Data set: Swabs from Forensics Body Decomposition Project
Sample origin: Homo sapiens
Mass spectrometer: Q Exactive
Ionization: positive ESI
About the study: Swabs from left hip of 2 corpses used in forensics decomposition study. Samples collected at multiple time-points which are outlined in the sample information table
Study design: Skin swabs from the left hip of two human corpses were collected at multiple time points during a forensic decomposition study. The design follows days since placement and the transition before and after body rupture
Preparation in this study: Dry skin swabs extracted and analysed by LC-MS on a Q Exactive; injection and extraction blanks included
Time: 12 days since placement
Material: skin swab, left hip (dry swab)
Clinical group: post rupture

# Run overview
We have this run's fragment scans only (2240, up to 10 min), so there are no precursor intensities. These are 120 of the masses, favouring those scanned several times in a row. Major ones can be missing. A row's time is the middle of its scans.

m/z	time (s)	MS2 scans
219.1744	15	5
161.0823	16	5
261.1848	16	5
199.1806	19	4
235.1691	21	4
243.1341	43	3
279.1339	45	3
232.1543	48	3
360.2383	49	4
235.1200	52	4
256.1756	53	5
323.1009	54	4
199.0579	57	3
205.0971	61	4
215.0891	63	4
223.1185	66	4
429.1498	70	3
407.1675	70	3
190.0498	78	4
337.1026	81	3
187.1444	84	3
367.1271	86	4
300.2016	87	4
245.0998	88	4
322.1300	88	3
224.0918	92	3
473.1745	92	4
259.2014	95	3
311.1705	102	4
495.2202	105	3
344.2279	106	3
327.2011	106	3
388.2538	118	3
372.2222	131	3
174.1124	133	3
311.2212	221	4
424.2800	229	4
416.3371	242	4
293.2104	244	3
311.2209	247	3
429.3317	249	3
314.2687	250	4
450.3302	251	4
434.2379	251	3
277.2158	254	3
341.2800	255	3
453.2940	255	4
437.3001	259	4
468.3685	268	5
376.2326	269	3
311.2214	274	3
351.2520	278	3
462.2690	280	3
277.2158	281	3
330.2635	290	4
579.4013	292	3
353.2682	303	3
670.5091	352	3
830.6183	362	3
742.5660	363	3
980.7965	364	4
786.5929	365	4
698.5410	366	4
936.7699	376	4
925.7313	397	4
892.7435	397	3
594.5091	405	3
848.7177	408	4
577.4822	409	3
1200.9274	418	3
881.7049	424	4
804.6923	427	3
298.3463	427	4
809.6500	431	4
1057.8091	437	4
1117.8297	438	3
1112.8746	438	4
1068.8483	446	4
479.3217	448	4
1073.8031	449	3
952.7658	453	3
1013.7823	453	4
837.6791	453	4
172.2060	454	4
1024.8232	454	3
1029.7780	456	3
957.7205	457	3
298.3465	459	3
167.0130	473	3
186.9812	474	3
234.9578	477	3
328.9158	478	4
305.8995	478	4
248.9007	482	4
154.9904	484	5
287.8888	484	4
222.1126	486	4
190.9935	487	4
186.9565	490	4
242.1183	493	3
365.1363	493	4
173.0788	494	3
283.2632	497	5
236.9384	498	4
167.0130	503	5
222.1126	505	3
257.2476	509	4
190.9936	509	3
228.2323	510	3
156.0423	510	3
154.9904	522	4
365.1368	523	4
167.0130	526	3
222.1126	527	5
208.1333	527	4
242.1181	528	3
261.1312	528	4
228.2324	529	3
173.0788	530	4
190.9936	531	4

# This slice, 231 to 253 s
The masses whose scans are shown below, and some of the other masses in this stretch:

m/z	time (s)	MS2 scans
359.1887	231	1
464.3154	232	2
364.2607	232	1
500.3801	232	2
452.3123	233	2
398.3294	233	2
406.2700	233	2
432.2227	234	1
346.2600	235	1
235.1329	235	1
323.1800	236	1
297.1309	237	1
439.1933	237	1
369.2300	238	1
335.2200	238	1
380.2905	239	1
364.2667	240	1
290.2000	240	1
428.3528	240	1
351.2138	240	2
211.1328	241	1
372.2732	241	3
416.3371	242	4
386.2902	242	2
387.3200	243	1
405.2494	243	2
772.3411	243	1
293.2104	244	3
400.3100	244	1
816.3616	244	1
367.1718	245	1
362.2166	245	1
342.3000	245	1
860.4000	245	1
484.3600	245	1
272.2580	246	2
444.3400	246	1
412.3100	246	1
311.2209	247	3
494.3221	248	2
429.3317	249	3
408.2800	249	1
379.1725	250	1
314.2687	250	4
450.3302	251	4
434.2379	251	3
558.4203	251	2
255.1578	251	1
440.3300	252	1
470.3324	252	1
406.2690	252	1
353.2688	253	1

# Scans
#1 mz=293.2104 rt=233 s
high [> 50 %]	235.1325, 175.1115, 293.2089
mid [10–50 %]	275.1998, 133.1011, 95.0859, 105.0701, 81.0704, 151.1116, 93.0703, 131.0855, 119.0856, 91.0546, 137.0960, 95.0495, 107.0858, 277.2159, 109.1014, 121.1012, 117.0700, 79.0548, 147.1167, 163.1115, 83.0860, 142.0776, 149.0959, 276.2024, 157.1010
Formula C18H28O3 ([M+H]+), rings plus double bonds: 5. No structure assigned.
Annotated peaks:
79.0548 = C6H7+
81.0704 = C6H9+
83.0860 = C6H11+
91.0546 = C7H7+
93.0703 = C7H9+
95.0495 = C6H7O+
95.0859 = C7H11+
105.0701 = C8H9+
107.0858 = C8H11+
109.1014 = C8H13+
117.0700 = C9H9+
119.0856 = C9H11+
121.1012 = C9H13+
131.0855 = C10H11+
137.0960 = C9H13O+
142.0776 = C11H10+•
147.1167 = C11H15+
149.0959 = C10H13O+
151.1116 = C10H15O+
157.1010 = C12H13+
163.1115 = C11H15O+
175.1115 = C12H15O+
235.1325 = C14H19O3+
275.1998 = C18H27O2+
293.2089 = C18H29O3+ precursor

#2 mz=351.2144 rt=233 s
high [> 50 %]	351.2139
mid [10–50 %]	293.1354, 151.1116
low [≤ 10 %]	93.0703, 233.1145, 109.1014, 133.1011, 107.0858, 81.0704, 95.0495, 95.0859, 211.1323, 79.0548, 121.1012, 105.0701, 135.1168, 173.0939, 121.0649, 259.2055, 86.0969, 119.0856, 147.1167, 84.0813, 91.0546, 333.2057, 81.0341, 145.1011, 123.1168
Best ion formula, uncertain: C18H32NaO5+. Another ion of the same compound would help confirm this. Estimated probability 0.67.
Annotated peaks:
79.0548 = C6H7+
81.0341 = C5H5O+
81.0704 = C6H9+
91.0546 = C7H7+
93.0703 = C7H9+
95.0495 = C6H7O+
95.0859 = C7H11+
105.0701 = C8H9+
107.0858 = C8H11+
109.1014 = C8H13+
119.0856 = C9H11+
121.0649 = C8H9O+
121.1012 = C9H13+
123.1168 = C9H15+
135.1168 = C10H15+
145.1011 = C11H13+
147.1167 = C11H15+
151.1116 = C10H15O+
173.0939 = C10H14NaO+
211.1323 = C12H19O3+
233.1145 = C12H18NaO3+
259.2055 = C18H27O+
293.1354 = C14H22NaO5+
333.2057 = C18H30NaO4+
351.2139 = C18H32NaO5+ precursor

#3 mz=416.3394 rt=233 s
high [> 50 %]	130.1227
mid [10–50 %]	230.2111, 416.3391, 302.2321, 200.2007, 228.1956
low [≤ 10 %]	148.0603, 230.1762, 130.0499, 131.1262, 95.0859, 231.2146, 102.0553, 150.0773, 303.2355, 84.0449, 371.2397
Small ions: 130.0499 C5H8NO3+, 102.0553 C4H8NO2+, 95.0859 C7H11+. No confident formula. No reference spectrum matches.

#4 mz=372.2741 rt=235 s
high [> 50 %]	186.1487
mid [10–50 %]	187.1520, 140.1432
The ion is C20H38NO5+. This scan alone may not settle the call. Estimated probability 0.94.
Annotated peaks:
140.1432 = C9H18N+
186.1487 = C10H20NO2+

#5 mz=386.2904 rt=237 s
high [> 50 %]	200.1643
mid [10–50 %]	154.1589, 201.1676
Best ion formula, uncertain: C21H40NO5+. Estimated probability 0.59.
Annotated peaks:
154.1589 = C10H20N+
200.1643 = C11H22NO2+

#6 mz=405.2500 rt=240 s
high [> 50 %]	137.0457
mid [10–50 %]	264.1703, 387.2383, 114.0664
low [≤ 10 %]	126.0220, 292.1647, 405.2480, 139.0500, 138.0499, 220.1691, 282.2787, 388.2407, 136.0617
Best ion formula, uncertain: C21H33N4O4+. This scan alone may not settle the call. Estimated probability 0.73.
Annotated peaks:
114.0664 = C4H8N3O+
137.0457 = C5H5N4O+
220.1691 = C14H22NO+
264.1703 = C14H22N3O2+
292.1647 = C15H22N3O3+
387.2383 = C21H31N4O3+
405.2480 = C21H33N4O4+ precursor

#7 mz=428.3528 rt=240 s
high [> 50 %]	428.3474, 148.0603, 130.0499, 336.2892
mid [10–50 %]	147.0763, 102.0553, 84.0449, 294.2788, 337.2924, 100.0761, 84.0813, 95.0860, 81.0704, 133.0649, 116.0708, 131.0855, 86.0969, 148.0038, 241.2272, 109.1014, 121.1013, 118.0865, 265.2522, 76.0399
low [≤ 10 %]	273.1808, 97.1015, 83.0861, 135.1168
Small ions: 147.0763 C5H11N2O3+, 135.1168 C10H15+, 131.0855 C10H11+, 130.0499 C5H8NO3+, 121.1013 C9H13+, 118.0865 C5H12NO2+, 116.0708 C5H10NO2+, 109.1014 C8H13+, 102.0553 C4H8NO2+, 100.0761 C5H10NO+, 97.1015 C7H13+, 95.0860 C7H11+, 86.0969 C5H12N+, 84.0813 C5H10N+, 84.0449 C4H6NO+, 83.0861 C6H11+, 81.0704 C6H9+, 76.0399 C2H6NO2+. Often a marker: 84.0813 (lysine or pipecolate immonium), 84.0449 (glutamate or glutamine fragment); isomers are possible. No confident formula. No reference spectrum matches.

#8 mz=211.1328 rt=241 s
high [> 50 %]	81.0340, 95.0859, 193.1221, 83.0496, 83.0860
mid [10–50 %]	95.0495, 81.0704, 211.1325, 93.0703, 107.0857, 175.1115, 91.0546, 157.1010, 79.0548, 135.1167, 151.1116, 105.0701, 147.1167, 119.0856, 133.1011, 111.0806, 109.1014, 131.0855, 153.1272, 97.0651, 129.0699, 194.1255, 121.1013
Level 3: related to the [M+H-H2O]+ ion of Brassylic acid, O=C(O)CCCCCCCCCCCC(=O)O, with -CH4 (-16.0313 Da). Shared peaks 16, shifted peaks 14. Ion formula C12H19O3+. The link is tentative.
Annotated peaks:
79.0548 = C6H7+
81.0340 = C5H5O+
81.0704 = C6H9+
83.0496 = C5H7O+
83.0860 = C6H11+
91.0546 = C7H7+
93.0703 = C7H9+
95.0495 = C6H7O+
95.0859 = C7H11+
97.0651 = C6H9O+
105.0701 = C8H9+
107.0857 = C8H11+
109.1014 = C8H13+
111.0806 = C7H11O+
119.0856 = C9H11+
121.1013 = C9H13+
129.0699 = C10H9+
131.0855 = C10H11+
135.1167 = C10H15+
147.1167 = C11H15+
157.1010 = C12H13+
175.1115 = C12H15O+
193.1221 = C12H17O2+
211.1325 = C12H19O3+ precursor

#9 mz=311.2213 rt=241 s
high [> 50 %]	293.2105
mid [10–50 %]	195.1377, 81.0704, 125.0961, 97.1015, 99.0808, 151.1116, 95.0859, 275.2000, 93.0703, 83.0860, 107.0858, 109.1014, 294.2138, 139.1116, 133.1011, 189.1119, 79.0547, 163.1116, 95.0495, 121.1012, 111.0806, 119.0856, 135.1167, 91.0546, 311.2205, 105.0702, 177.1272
The ion is C18H31O4+. Estimated probability 1.00.
Annotated peaks:
79.0547 = C6H7+
81.0704 = C6H9+
83.0860 = C6H11+
91.0546 = C7H7+
93.0703 = C7H9+
95.0495 = C6H7O+
95.0859 = C7H11+
97.1015 = C7H13+
99.0808 = C6H11O+
105.0702 = C8H9+
107.0858 = C8H11+
109.1014 = C8H13+
111.0806 = C7H11O+
119.0856 = C9H11+
121.1012 = C9H13+
125.0961 = C8H13O+
135.1167 = C10H15+
139.1116 = C9H15O+
151.1116 = C10H15O+
163.1116 = C11H15O+
177.1272 = C12H17O+
189.1119 = C9H17O4+
195.1377 = C12H19O2+
275.2000 = C18H27O2+
293.2105 = C18H29O3+
311.2205 = C18H31O4+ precursor

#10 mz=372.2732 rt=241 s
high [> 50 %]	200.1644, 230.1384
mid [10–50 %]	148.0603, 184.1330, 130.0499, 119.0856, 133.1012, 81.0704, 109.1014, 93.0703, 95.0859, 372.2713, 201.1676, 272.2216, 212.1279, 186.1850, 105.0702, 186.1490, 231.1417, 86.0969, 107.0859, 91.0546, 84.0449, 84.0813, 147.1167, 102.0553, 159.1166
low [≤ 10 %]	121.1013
The ion is C20H38NO5+. This scan alone may not settle the call. Estimated probability 0.92.
Annotated peaks:
81.0704 = C6H9+
84.0449 = C4H6NO+
84.0813 = C5H10N+
86.0969 = C5H12N+
91.0546 = C7H7+
93.0703 = C7H9+
95.0859 = C7H11+
102.0553 = C4H8NO2+
105.0702 = C8H9+
107.0859 = C8H11+
109.1014 = C8H13+
119.0856 = C9H11+
121.1013 = C9H13+
130.0499 = C5H8NO3+
147.1167 = C11H15+
148.0603 = C5H10NO4+
159.1166 = C12H15+
184.1330 = C10H18NO2+
186.1490 = C10H20NO2+
186.1850 = C11H24NO+
200.1644 = C11H22NO2+
212.1279 = C11H18NO3+
230.1384 = C11H20NO4+
272.2216 = C15H30NO3+
372.2713 = C20H38NO5+ precursor

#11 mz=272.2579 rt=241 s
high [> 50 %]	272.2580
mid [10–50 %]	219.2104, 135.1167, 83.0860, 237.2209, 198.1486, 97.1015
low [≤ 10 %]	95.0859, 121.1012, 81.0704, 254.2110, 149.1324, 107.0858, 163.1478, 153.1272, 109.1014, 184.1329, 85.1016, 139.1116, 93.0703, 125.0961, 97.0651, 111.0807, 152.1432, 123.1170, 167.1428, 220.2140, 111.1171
The ion is C16H34NO2+. Estimated probability 1.00. Class: Fatty Acyls.
Annotated peaks:
81.0704 = C6H9+
83.0860 = C6H11+
85.1016 = C6H13+
93.0703 = C7H9+
95.0859 = C7H11+
97.0651 = C6H9O+
97.1015 = C7H13+
107.0858 = C8H11+
109.1014 = C8H13+
111.0807 = C7H11O+
111.1171 = C8H15+
121.1012 = C9H13+
123.1170 = C9H15+
125.0961 = C8H13O+
135.1167 = C10H15+
139.1116 = C9H15O+
149.1324 = C11H17+
219.2104 = C16H27+
237.2209 = C16H29O+
272.2580 = C16H34NO2+ precursor

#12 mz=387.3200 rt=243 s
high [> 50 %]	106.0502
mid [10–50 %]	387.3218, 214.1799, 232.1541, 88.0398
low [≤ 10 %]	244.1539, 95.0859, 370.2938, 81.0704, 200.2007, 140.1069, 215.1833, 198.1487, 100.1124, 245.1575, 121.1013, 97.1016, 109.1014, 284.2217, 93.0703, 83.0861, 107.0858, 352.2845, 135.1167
Best ion formula, uncertain: C21H43N2O4+. Estimated probability 0.77.
Annotated peaks:
81.0704 = C6H9+
83.0861 = C6H11+
88.0398 = C3H6NO2+
93.0703 = C7H9+
95.0859 = C7H11+
97.1016 = C7H13+
100.1124 = C6H14N+
106.0502 = C3H8NO3+
107.0858 = C8H11+
109.1014 = C8H13+
121.1013 = C9H13+
135.1167 = C10H15+
140.1069 = C8H14NO+
198.1487 = C11H20NO2+
200.2007 = C12H26NO+
214.1799 = C12H24NO2+
232.1541 = C11H22NO4+
244.1539 = C12H22NO4+
284.2217 = C16H30NO3+
352.2845 = C21H38NO3+
370.2938 = C21H40NO4+
387.3218 = C21H43N2O4+ precursor

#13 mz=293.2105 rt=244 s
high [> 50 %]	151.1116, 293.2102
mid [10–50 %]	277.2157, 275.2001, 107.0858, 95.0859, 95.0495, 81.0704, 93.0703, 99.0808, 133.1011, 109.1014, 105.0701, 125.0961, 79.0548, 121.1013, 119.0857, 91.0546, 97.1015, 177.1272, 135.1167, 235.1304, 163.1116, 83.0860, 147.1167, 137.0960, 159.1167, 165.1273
The ion is C18H29O3+. Estimated probability 1.00. Class: Fatty Acyls.
Annotated peaks:
79.0548 = C6H7+
81.0704 = C6H9+
83.0860 = C6H11+
91.0546 = C7H7+
93.0703 = C7H9+
95.0495 = C6H7O+
95.0859 = C7H11+
97.1015 = C7H13+
99.0808 = C6H11O+
105.0701 = C8H9+
107.0858 = C8H11+
109.1014 = C8H13+
119.0857 = C9H11+
121.1013 = C9H13+
125.0961 = C8H13O+
135.1167 = C10H15+
137.0960 = C9H13O+
147.1167 = C11H15+
151.1116 = C10H15O+
159.1167 = C12H15+
163.1116 = C11H15O+
165.1273 = C11H17O+
177.1272 = C12H17O+
275.2001 = C18H27O2+
293.2102 = C18H29O3+ precursor

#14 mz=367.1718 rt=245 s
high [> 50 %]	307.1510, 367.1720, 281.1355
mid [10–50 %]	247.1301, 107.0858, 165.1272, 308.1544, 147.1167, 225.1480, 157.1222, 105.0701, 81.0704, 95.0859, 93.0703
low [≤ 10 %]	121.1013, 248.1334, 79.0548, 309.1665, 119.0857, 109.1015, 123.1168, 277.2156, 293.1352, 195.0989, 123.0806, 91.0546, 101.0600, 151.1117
Likely formula C17H28O7 ([M+Na]+, ion C17H28NaO7+). Estimated probability 0.93.
Annotated peaks:
79.0548 = C6H7+
81.0704 = C6H9+
91.0546 = C7H7+
93.0703 = C7H9+
95.0859 = C7H11+
101.0600 = C5H9O2+
105.0701 = C8H9+
107.0858 = C8H11+
109.1015 = C8H13+
119.0857 = C9H11+
121.1013 = C9H13+
123.0806 = C8H11O+
123.1168 = C9H15+
147.1167 = C11H15+
151.1117 = C10H15O+
157.1222 = C9H17O2+
165.1272 = C11H17O+
195.0989 = C9H16NaO3+
225.1480 = C13H21O3+
247.1301 = C13H20NaO3+
281.1355 = C13H22NaO5+
293.1352 = C14H22NaO5+
307.1510 = C15H24NaO5+
309.1665 = C15H26NaO5+
367.1720 = C17H28NaO7+ precursor

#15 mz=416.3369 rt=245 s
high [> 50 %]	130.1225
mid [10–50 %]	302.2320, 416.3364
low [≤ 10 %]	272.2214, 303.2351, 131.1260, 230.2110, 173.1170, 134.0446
Formula only (level 4): C23H45NO5, [M+H]+.
Annotated peaks:
130.1225 = C7H16NO+
134.0446 = C4H8NO4+
173.1170 = C9H17O3+
230.2110 = C13H28NO2+
272.2214 = C15H30NO3+
302.2320 = C16H32NO4+
416.3364 = C23H46NO5+ precursor

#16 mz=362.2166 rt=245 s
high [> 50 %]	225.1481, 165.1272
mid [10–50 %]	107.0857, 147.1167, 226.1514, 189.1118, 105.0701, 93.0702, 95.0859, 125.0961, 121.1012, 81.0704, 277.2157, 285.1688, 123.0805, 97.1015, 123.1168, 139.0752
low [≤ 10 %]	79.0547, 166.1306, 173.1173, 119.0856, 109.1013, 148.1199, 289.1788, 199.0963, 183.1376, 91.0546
Elutes with scan 14, and together they fit one molecule, C17H28O7, as [M+Na]+ there and [M+NH4]+ here. That would make the ion C17H32NO7+.
Annotated peaks:
79.0547 = C6H7+
81.0704 = C6H9+
91.0546 = C7H7+
93.0702 = C7H9+
95.0859 = C7H11+
97.1015 = C7H13+
105.0701 = C8H9+
107.0857 = C8H11+
109.1013 = C8H13+
119.0856 = C9H11+
121.1012 = C9H13+
123.0805 = C8H11O+
123.1168 = C9H15+
125.0961 = C8H13O+
139.0752 = C8H11O2+
147.1167 = C11H15+
165.1272 = C11H17O+
173.1173 = C9H17O3+
183.1376 = C11H19O2+
189.1118 = C9H17O4+
199.0963 = C10H15O4+
225.1481 = C13H21O3+
285.1688 = C15H25O5+

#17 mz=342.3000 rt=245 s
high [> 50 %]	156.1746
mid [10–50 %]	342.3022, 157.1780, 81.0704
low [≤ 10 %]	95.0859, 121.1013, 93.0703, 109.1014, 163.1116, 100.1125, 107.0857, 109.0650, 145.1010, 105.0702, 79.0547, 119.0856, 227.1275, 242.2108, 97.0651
Best ion formula, uncertain: C20H40NO3+. This spectrum alone may not be enough to confirm it. Estimated probability 0.62.
Annotated peaks:
79.0547 = C6H7+
81.0704 = C6H9+
93.0703 = C7H9+
95.0859 = C7H11+
97.0651 = C6H9O+
105.0702 = C8H9+
107.0857 = C8H11+
109.0650 = C7H9O+
109.1014 = C8H13+
119.0856 = C9H11+
121.1013 = C9H13+
145.1010 = C11H13+
156.1746 = C10H22N+
163.1116 = C11H15O+
242.2108 = C14H28NO2+
342.3022 = C20H40NO3+ precursor

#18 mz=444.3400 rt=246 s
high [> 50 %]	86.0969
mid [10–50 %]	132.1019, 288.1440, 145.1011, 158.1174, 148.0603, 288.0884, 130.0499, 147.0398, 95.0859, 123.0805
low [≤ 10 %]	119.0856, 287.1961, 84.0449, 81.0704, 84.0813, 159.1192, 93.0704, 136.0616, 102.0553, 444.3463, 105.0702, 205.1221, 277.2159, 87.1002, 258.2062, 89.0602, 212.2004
Small ions: 145.1011 C11H13+, 130.0499 C5H8NO3+, 119.0856 C9H11+, 105.0702 C8H9+, 102.0553 C4H8NO2+, 95.0859 C7H11+, 93.0704 C7H9+, 89.0602 C4H9O2+, 86.0969 C5H12N+, 84.0813 C5H10N+, 84.0449 C4H6NO+, 81.0704 C6H9+. Often a marker: 86.0969 (leucine or isoleucine immonium); isomers are possible. No confident formula. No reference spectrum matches.

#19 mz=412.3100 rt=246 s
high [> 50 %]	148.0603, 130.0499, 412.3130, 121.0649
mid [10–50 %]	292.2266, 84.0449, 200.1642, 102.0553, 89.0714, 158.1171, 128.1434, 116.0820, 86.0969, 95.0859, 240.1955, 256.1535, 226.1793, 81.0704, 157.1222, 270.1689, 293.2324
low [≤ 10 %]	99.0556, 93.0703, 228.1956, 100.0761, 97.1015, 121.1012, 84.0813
Small ions: 130.0499 C5H8NO3+, 128.1434 C8H18N+, 121.1012 C9H13+, 102.0553 C4H8NO2+, 99.0556 C4H7N2O+, 97.1015 C7H13+, 95.0859 C7H11+, 93.0703 C7H9+, 89.0714 C3H9N2O+, 86.0969 C5H12N+, 84.0813 C5H10N+, 84.0449 C4H6NO+, 81.0704 C6H9+. Often a marker: 86.0969 (leucine or isoleucine immonium), 84.0449 (glutamate or glutamine fragment); isomers are possible. No confident formula. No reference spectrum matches.

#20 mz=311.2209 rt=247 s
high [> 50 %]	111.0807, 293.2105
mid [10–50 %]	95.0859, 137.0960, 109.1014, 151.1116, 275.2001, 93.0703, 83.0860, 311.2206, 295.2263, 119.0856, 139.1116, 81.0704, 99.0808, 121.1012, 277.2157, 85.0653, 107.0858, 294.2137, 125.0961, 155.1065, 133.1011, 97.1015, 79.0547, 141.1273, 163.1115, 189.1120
The ion is C18H31O4+. Estimated probability 1.00. Class: Fatty Acyls.
Annotated peaks:
79.0547 = C6H7+
81.0704 = C6H9+
83.0860 = C6H11+
85.0653 = C5H9O+
93.0703 = C7H9+
95.0859 = C7H11+
97.1015 = C7H13+
99.0808 = C6H11O+
107.0858 = C8H11+
109.1014 = C8H13+
111.0807 = C7H11O+
119.0856 = C9H11+
121.1012 = C9H13+
125.0961 = C8H13O+
137.0960 = C9H13O+
139.1116 = C9H15O+
141.1273 = C9H17O+
151.1116 = C10H15O+
155.1065 = C9H15O2+
163.1115 = C11H15O+
189.1120 = C9H17O4+
275.2001 = C18H27O2+
293.2105 = C18H29O3+
311.2206 = C18H31O4+ precursor

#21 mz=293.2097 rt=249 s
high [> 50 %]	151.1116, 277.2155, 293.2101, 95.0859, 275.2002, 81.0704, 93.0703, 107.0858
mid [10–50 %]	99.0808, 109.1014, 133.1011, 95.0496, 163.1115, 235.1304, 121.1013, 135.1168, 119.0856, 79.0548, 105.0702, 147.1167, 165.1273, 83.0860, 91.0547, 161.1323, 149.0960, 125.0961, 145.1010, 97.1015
The ion is C18H29O3+. Estimated probability 1.00. Class: Fatty Acyls.
Annotated peaks:
79.0548 = C6H7+
81.0704 = C6H9+
83.0860 = C6H11+
91.0547 = C7H7+
93.0703 = C7H9+
95.0496 = C6H7O+
95.0859 = C7H11+
97.1015 = C7H13+
99.0808 = C6H11O+
105.0702 = C8H9+
107.0858 = C8H11+
109.1014 = C8H13+
119.0856 = C9H11+
121.1013 = C9H13+
125.0961 = C8H13O+
135.1168 = C10H15+
145.1010 = C11H13+
147.1167 = C11H15+
149.0960 = C10H13O+
151.1116 = C10H15O+
161.1323 = C12H17+
163.1115 = C11H15O+
165.1273 = C11H17O+
275.2002 = C18H27O2+
293.2101 = C18H29O3+ precursor

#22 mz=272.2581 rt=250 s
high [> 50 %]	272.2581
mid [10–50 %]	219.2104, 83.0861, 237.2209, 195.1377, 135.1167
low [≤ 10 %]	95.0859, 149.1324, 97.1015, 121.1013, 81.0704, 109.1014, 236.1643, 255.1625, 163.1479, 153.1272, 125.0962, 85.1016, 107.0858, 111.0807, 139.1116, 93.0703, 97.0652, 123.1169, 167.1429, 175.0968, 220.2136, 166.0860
The ion is C16H34NO2+. Estimated probability 1.00.
Annotated peaks:
81.0704 = C6H9+
83.0861 = C6H11+
85.1016 = C6H13+
93.0703 = C7H9+
95.0859 = C7H11+
97.0652 = C6H9O+
97.1015 = C7H13+
107.0858 = C8H11+
109.1014 = C8H13+
111.0807 = C7H11O+
121.1013 = C9H13+
123.1169 = C9H15+
125.0962 = C8H13O+
135.1167 = C10H15+
139.1116 = C9H15O+
149.1324 = C11H17+
219.2104 = C16H27+
237.2209 = C16H29O+
272.2581 = C16H34NO2+ precursor

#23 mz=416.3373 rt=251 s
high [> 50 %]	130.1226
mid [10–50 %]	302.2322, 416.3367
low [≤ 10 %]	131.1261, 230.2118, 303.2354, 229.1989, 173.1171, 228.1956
Candidate ion formulas, none certain: C23H46NO5+, score 0.89. The first would be C23H45NO5 as [M+H]+. Assuming C23H46NO5+: assigned product ions: 302.2322 C16H32NO4+, 230.2118 C13H28NO2+, 228.1956 C13H26NO2+, 173.1171 C9H17O3+, 130.1226 C7H16NO+. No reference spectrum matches.

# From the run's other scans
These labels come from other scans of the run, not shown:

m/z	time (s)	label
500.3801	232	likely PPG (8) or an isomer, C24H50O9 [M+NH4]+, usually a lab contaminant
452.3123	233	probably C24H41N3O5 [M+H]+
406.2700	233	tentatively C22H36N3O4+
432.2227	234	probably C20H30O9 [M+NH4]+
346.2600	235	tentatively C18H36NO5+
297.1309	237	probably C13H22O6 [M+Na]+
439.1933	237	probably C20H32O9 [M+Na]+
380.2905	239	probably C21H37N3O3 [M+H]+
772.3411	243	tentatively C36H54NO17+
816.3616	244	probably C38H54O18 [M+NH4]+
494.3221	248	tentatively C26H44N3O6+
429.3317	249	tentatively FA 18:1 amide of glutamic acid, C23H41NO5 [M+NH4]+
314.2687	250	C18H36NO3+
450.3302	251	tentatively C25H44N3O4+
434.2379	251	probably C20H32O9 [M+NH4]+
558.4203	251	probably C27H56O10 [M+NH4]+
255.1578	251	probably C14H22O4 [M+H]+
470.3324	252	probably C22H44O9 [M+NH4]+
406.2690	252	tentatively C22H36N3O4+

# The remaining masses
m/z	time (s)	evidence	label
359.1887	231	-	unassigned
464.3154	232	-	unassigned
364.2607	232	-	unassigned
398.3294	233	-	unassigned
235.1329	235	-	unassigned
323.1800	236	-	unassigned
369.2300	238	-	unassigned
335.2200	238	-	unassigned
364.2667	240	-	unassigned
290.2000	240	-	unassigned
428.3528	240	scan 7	unassigned
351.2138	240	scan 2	tentatively C18H32NaO5+
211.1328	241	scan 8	C12H19O3+
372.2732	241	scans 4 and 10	probably C20H38NO5+
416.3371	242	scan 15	probably C23H45NO5 [M+H]+
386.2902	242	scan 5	tentatively C21H40NO5+
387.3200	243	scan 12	tentatively C21H43N2O4+
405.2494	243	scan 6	tentatively C21H33N4O4+
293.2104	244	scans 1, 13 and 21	probably C18H28O3 [M+H]+
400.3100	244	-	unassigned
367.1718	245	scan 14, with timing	probably [M+Na]+ of the molecule that gives 362.2166 (C17H28O7)
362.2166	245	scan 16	probably C17H28O7 [M+NH4]+
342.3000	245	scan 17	tentatively C20H40NO3+
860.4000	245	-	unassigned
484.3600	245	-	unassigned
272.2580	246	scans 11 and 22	C16H34NO2+
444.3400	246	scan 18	unassigned
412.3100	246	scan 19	unassigned
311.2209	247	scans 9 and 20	C18H31O4+
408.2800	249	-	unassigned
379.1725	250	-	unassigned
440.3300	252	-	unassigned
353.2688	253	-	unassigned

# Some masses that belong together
- At 245 s, 2 masses probably come from one molecule, C17H28O7: 362.2166 [M+NH4]+ and 367.1718 [M+Na]+.